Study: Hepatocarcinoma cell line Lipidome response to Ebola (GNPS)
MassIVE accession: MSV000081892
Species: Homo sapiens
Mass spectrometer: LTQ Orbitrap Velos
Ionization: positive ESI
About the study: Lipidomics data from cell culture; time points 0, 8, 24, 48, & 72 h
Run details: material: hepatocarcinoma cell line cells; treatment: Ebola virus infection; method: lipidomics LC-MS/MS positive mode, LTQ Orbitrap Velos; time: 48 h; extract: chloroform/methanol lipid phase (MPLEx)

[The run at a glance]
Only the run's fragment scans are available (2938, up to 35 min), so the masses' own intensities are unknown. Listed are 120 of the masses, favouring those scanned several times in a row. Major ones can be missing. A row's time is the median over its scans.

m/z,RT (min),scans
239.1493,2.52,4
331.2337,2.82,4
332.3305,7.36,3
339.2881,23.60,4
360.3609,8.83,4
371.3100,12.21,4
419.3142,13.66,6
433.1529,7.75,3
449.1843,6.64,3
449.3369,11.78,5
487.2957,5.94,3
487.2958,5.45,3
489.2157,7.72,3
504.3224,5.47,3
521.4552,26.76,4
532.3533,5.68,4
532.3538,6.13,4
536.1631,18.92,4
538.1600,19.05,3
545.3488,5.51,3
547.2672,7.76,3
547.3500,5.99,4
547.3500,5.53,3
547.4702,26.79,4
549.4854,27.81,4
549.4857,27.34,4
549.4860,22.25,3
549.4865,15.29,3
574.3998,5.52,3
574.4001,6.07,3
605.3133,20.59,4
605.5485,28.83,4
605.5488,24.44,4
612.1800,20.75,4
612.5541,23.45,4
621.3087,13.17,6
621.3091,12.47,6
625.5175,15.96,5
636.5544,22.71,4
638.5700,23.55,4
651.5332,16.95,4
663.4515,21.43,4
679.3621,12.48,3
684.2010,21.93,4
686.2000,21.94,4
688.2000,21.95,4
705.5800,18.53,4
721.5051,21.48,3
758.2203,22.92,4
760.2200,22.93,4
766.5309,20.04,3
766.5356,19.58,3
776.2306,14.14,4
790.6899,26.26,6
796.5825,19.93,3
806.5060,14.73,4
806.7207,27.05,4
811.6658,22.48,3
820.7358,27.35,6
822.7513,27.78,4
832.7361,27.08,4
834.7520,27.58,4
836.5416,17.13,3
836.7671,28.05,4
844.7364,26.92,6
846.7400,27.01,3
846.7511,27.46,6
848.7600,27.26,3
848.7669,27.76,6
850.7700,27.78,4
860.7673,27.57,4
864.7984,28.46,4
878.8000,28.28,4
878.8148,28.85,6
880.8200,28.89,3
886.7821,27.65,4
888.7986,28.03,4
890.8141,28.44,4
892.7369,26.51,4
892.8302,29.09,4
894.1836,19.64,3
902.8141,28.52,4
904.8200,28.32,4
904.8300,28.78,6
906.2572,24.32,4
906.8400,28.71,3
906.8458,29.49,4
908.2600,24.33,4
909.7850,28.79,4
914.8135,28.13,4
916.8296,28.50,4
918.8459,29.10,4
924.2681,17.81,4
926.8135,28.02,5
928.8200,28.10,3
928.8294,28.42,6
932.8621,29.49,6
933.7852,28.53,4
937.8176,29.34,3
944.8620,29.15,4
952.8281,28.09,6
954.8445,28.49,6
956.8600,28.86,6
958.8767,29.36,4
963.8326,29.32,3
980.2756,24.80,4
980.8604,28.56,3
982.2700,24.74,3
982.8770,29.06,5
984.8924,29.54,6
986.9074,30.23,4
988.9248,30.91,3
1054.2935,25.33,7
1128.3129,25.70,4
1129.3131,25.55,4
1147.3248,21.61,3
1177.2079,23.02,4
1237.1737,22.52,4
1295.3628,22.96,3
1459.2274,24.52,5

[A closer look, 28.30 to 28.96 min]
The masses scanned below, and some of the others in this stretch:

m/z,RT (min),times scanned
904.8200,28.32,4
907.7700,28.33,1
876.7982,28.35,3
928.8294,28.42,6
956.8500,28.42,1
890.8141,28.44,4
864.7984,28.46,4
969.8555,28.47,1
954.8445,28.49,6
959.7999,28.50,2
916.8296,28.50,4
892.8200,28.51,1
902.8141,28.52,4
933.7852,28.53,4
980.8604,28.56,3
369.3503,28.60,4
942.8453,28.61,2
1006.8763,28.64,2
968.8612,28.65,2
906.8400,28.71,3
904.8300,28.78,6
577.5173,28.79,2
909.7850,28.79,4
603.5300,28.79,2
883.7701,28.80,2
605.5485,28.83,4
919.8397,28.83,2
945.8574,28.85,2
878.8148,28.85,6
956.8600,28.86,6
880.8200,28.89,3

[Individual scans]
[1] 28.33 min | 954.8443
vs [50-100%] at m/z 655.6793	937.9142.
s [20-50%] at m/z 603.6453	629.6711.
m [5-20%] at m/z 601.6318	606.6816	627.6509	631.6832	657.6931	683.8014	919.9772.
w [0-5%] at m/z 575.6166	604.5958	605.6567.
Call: Best ion formula, uncertain: C61H112NO6+.

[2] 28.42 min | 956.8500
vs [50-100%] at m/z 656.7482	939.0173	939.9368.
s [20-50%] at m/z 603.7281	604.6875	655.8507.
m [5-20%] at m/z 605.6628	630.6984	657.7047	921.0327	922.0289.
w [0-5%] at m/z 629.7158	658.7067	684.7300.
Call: Best ion formula, uncertain: C61H112NO6+. The selected precursor is its M+2 isotope peak.

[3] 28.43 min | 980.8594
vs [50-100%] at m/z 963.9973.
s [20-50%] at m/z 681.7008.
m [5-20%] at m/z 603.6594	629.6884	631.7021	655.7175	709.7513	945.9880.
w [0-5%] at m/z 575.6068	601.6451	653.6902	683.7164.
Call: Best ion formula, uncertain: C63H114NO6+. Some main peaks are unassigned, so the spectrum may be mixed.

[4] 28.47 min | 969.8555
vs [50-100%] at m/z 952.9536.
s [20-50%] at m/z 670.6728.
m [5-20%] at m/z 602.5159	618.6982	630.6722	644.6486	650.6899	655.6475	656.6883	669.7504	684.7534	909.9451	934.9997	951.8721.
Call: Best ion formula, uncertain: C61H113N2O6+. Another ion of the same compound would help confirm this. Some main peaks are unassigned, so the spectrum may be mixed.

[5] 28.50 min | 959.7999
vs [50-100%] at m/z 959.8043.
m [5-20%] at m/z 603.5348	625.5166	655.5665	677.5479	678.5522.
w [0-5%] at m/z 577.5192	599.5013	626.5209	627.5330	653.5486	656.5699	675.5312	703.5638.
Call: Best ion formula, uncertain: C61H108NaO6+.
Peak assignments: 959.8043 C61H108NaO6+ (precursor); 703.5638 C45H76NaO4+; 675.5312 C43H72NaO4+; 655.5665 C43H75O4+; 603.5348 C39H71O4+; 577.5192 C37H69O4+

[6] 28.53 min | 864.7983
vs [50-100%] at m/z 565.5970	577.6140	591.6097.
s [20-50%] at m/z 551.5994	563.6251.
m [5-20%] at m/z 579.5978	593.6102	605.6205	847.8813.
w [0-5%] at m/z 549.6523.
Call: Best ion formula, uncertain: C54H106NO6+. This scan alone may not settle the call.

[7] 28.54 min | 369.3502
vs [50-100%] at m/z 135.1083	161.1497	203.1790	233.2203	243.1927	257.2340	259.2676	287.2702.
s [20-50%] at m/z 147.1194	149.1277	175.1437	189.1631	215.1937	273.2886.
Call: Ion formula C27H45+; adduct and structure open. This scan alone may not settle the call. Some main peaks are unassigned, so the spectrum may be mixed.

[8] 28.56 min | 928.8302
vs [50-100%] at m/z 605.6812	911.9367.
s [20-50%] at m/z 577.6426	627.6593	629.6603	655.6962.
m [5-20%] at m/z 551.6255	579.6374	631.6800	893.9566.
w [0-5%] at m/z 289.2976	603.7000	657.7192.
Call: Ion formula C59H110NO6+; adduct and structure open. Class: Glycerolipids. This scan alone may not settle the call.
Peak assignments: 629.6603 C44H85O+

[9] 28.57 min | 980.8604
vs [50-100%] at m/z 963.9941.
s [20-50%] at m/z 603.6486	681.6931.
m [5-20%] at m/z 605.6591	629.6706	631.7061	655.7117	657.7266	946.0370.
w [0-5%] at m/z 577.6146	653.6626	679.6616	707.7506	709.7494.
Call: Best ion formula, uncertain: C63H114NO6+. This scan alone may not settle the call. Some main peaks are unassigned, so the spectrum may be mixed.

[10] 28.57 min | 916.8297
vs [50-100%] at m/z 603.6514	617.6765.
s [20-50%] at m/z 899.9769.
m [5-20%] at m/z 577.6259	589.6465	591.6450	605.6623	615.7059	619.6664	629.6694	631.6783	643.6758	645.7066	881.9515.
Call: Best ion formula, uncertain: C58H110NO6+.

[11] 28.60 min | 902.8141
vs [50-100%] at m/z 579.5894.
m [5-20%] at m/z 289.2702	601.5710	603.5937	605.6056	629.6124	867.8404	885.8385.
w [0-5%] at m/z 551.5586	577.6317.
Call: Ion formula C57H108NO6+; adduct and structure open. This scan alone may not settle the call.

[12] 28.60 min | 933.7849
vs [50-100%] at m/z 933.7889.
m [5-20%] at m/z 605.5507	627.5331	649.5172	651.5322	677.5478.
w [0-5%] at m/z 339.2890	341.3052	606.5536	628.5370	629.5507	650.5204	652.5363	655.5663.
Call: Best ion formula, uncertain: C59H106NaO6+.
Peak assignments: 933.7889 C59H106NaO6+ (precursor); 677.5478 C43H74NaO4+; 655.5663 C43H75O4+; 649.5172 C41H70NaO4+; 629.5507 C41H73O4+; 605.5507 C39H73O4+; 341.3052 C21H41O3+; 339.2890 C21H39O3+

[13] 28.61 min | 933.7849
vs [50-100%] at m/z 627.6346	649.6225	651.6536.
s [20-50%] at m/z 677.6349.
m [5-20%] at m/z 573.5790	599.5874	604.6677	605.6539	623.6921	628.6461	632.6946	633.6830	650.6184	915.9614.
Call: Best ion formula, uncertain: C59H106NaO6+. This scan alone may not settle the call.

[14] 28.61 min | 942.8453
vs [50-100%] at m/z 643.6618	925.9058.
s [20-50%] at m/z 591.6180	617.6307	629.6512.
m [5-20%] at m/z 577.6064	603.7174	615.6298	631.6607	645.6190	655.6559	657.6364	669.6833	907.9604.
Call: Best ion formula, uncertain: C60H112NO6+.

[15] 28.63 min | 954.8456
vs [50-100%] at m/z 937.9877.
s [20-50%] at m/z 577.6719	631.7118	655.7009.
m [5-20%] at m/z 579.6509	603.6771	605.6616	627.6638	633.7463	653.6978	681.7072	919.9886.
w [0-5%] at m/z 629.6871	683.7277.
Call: Best ion formula, uncertain: C61H112NO6+.

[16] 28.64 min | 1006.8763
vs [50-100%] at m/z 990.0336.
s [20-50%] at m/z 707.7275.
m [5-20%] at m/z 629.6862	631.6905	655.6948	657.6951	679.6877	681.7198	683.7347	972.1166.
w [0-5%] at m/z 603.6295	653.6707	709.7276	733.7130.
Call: Best ion formula, uncertain: C65H116NO6+. Some main peaks are unassigned, so the spectrum may be mixed.

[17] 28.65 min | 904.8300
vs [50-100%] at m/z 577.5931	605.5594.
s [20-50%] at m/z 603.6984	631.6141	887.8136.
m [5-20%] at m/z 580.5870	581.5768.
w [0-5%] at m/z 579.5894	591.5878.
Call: Ion formula C57H110NO6+; adduct and structure open. This scan alone may not settle the call.

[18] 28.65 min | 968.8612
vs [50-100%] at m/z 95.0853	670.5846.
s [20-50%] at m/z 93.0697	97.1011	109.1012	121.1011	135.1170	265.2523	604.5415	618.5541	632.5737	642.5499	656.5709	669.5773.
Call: triacylglycerol; TG 59:5; C62H110O6; [M+NH4]+.
Peak assignments: 656.5709 C43H76O4+•; 632.5737 C41H76O4+•; 604.5415 C39H72O4+•; 265.2523 C18H33O+; 135.1170 C10H15+; 121.1011 C9H13+; 109.1012 C8H13+; 97.1011 C7H13+; 95.0853 C7H11+; 93.0697 C7H9+

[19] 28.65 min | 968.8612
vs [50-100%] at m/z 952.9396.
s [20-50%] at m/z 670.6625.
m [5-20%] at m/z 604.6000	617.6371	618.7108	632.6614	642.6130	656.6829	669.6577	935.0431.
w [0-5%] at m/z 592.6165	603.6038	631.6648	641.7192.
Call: Best ion formula, uncertain: C62H114NO6+. Some main peaks are unassigned, so the spectrum may be mixed.

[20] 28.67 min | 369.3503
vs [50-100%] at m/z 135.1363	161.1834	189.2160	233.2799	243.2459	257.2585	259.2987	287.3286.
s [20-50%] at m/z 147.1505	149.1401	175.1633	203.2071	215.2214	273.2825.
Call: Ion formula C27H45+; adduct and structure open. This scan alone may not settle the call. Some main peaks are unassigned, so the spectrum may be mixed.

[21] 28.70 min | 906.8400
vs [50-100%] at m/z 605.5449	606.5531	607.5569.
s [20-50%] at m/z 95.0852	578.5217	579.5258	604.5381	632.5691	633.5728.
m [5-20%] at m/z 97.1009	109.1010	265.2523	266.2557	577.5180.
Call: Best ion formula, uncertain: C57H110NO6+. The selected precursor is its M+2 isotope peak.

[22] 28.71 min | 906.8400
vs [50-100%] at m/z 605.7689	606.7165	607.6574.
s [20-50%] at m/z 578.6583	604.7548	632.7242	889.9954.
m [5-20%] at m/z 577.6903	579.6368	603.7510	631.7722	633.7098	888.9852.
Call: Best ion formula, uncertain: C57H110NO6+. The selected precursor is its M+2 isotope peak.

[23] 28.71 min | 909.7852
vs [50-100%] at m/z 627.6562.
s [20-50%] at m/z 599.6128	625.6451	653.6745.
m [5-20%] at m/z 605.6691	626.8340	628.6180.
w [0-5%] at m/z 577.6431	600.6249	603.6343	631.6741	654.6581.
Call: Ion formula C57H106NaO6+; adduct and structure open. This scan alone may not settle the call.

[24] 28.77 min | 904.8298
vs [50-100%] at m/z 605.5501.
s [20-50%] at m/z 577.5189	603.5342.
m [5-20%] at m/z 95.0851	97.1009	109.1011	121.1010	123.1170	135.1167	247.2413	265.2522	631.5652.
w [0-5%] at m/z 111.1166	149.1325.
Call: [M+NH4]+ of TG 54:2, C57H106O6 (rule-based lipid annotation).
Peak assignments: 631.5652 C41H75O4+; 605.5501 C39H73O4+; 603.5342 C39H71O4+; 577.5189 C37H69O4+; 265.2522 C18H33O+; 247.2413 C18H31+; 135.1167 C10H15+; 123.1170 C9H15+; 121.1010 C9H13+; 111.1166 C8H15+; 109.1011 C8H13+; 97.1009 C7H13+; 95.0851 C7H11+

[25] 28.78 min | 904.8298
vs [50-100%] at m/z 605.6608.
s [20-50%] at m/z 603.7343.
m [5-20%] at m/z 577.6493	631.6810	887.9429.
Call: Best ion formula, uncertain: C57H110NO6+.
Peak assignments: 605.6608 C42H85O+

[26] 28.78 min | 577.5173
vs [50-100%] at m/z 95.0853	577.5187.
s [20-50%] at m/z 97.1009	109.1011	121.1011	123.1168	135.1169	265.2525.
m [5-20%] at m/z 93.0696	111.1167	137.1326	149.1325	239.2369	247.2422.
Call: Ion formula C37H69O4+; adduct and structure open. Class: Glycerolipids.
Peak assignments: 577.5187 C37H69O4+ (precursor); 265.2525 C18H33O+; 247.2422 C18H31+; 239.2369 C16H31O+; 149.1325 C11H17+; 137.1326 C10H17+; 135.1169 C10H15+; 123.1168 C9H15+; 121.1011 C9H13+; 111.1167 C8H15+; 109.1011 C8H13+; 97.1009 C7H13+; 95.0853 C7H11+; 93.0696 C7H9+

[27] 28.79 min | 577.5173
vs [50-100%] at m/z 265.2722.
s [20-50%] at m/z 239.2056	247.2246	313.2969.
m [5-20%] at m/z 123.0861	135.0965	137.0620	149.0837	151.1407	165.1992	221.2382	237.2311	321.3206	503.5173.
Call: Ion formula C37H69O4+; adduct and structure open. This scan alone may not settle the call.

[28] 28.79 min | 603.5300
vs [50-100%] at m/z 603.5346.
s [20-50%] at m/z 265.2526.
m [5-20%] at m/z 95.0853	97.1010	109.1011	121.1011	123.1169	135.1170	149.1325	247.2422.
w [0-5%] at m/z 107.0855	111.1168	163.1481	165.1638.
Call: Ion formula C39H71O4+; adduct and structure open. Class: Glycerolipids.
Peak assignments: 603.5346 C39H71O4+ (precursor); 265.2526 C18H33O+; 247.2422 C18H31+; 165.1638 C12H21+; 163.1481 C12H19+; 149.1325 C11H17+; 135.1170 C10H15+; 123.1169 C9H15+; 121.1011 C9H13+; 111.1168 C8H15+; 109.1011 C8H13+; 107.0855 C8H11+; 97.1010 C7H13+; 95.0853 C7H11+

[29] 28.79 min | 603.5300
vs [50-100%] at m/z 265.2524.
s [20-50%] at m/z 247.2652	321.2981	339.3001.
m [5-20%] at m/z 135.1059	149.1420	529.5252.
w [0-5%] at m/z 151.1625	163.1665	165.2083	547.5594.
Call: Likely formula C39H72O5 ([M+H-H2O]+, ion C39H71O4+). Class: Glycerolipids. This scan alone may not settle the call.
Peak assignments: 265.2524 C18H33O+

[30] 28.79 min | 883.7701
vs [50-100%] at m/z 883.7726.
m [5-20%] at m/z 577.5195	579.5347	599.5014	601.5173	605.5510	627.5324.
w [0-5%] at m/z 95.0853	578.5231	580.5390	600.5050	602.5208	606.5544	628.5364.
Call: Likely formula C55H104O6 ([M+Na]+, ion C55H104NaO6+). Class: Glycerolipids.
Peak assignments: 883.7726 C55H104NaO6+ (precursor); 627.5324 C39H72NaO4+; 605.5510 C39H73O4+; 599.5014 C37H68NaO4+; 579.5347 C37H71O4+; 577.5195 C37H69O4+; 95.0853 C7H11+

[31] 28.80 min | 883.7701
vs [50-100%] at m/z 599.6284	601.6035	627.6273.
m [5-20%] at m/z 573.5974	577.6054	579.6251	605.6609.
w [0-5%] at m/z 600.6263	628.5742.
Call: Ion formula C55H104NaO6+; adduct and structure open. This scan alone may not settle the call.

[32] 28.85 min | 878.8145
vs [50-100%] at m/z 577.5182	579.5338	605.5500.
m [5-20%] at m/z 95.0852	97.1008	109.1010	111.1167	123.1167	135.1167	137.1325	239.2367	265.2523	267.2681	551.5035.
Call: Elutes with scan 30, and the two masses fit one molecule, C55H104O6, as [M+Na]+ there and [M+NH4]+ here. Level 3: TG 52:1 | C55H104O6 | [M+NH4]+.
Peak assignments: 605.5500 C39H73O4+; 579.5338 C37H71O4+; 577.5182 C37H69O4+; 551.5035 C35H67O4+; 267.2681 C18H35O+; 265.2523 C18H33O+; 239.2367 C16H31O+; 137.1325 C10H17+; 135.1167 C10H15+; 123.1167 C9H15+; 111.1167 C8H15+; 109.1010 C8H13+; 97.1008 C7H13+; 95.0852 C7H11+

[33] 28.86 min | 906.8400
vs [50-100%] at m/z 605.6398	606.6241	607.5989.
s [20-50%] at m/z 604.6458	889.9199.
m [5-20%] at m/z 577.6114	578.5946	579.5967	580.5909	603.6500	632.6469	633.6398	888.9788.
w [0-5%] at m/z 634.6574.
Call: Best ion formula, uncertain: C57H110NO6+. The selected precursor is its M+2 isotope peak.

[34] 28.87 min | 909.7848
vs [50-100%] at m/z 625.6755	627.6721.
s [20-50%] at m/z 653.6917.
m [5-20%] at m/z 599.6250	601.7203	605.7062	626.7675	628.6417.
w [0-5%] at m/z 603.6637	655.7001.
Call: Appears at about the same time as scan 24, and together they fit one molecule, C57H106O6, as [M+NH4]+ there and [M+Na]+ here. The ion is then C57H106NaO6+.

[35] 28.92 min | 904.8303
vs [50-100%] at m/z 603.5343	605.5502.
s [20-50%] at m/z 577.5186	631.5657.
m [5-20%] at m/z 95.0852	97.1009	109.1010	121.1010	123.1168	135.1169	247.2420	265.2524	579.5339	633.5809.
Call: triacylglycerol; TG 54:2; C57H106O6; [M+NH4]+.
Peak assignments: 633.5809 C41H77O4+; 631.5657 C41H75O4+; 605.5502 C39H73O4+; 603.5343 C39H71O4+; 579.5339 C37H71O4+; 577.5186 C37H69O4+; 265.2524 C18H33O+; 247.2420 C18H31+; 135.1169 C10H15+; 123.1168 C9H15+; 121.1010 C9H13+; 109.1010 C8H13+; 97.1009 C7H13+; 95.0852 C7H11+

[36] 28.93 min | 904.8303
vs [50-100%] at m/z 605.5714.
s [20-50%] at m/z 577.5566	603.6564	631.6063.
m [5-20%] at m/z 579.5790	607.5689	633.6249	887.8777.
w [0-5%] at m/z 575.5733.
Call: Ion formula C57H110NO6+; adduct and structure open. This scan alone may not settle the call.
Peak assignments: 577.5566 C38H73O3+

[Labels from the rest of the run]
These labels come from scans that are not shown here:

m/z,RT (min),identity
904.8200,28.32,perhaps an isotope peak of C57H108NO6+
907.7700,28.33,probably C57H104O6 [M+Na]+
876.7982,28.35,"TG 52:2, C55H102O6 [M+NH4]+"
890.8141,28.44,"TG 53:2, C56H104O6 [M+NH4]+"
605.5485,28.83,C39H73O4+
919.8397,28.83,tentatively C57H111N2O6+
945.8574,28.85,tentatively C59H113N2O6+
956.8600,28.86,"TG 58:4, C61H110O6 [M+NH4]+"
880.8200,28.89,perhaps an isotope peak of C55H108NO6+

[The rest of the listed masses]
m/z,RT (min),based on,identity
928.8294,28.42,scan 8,probably C59H110NO6+
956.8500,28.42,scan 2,perhaps an isotope peak of C61H112NO6+
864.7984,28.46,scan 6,tentatively C54H106NO6+
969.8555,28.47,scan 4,tentatively C61H113N2O6+ (the spectrum may be mixed)
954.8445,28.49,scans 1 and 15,tentatively C61H112NO6+
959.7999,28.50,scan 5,tentatively C61H108NaO6+
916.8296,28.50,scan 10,tentatively C58H110NO6+
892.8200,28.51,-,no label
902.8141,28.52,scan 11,probably C57H108NO6+
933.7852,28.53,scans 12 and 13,tentatively C59H106NaO6+
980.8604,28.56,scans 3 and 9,tentatively C63H114NO6+ (the spectrum may be mixed)
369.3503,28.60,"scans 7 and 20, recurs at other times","probably C27H45+ (the spectrum may be mixed) (perhaps background, or a peak's tail)"
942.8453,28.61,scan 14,tentatively C60H112NO6+
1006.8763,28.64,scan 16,tentatively C65H116NO6+ (the spectrum may be mixed)
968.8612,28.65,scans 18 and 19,"TG 59:5, C62H110O6 [M+NH4]+"
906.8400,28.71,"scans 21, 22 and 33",perhaps an isotope peak of C57H110NO6+
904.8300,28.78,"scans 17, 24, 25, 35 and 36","TG 54:2, C57H106O6 [M+NH4]+"
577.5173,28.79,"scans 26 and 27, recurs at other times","C37H69O4+ (perhaps background, or a peak's tail)"
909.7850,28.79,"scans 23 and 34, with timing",probably [M+Na]+ of the molecule that gives 904.8300 (TG 54:2)
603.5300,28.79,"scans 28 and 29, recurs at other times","probably C39H72O5 [M+H-H2O]+ (perhaps background, or a peak's tail)"
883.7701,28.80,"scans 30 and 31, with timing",probably [M+Na]+ of the molecule that gives 878.8148 (TG 52:1)
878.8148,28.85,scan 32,"TG 52:1, C55H104O6 [M+NH4]+"

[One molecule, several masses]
- At 28.78 min, 2 masses probably come from one molecule, TG 54:2 (C57H106O6): 904.8300 [M+NH4]+ and 909.7850 [M+Na]+.
- At 28.85 min, 2 masses probably come from one molecule, TG 52:1 (C55H104O6): 878.8148 [M+NH4]+ and 883.7701 [M+Na]+.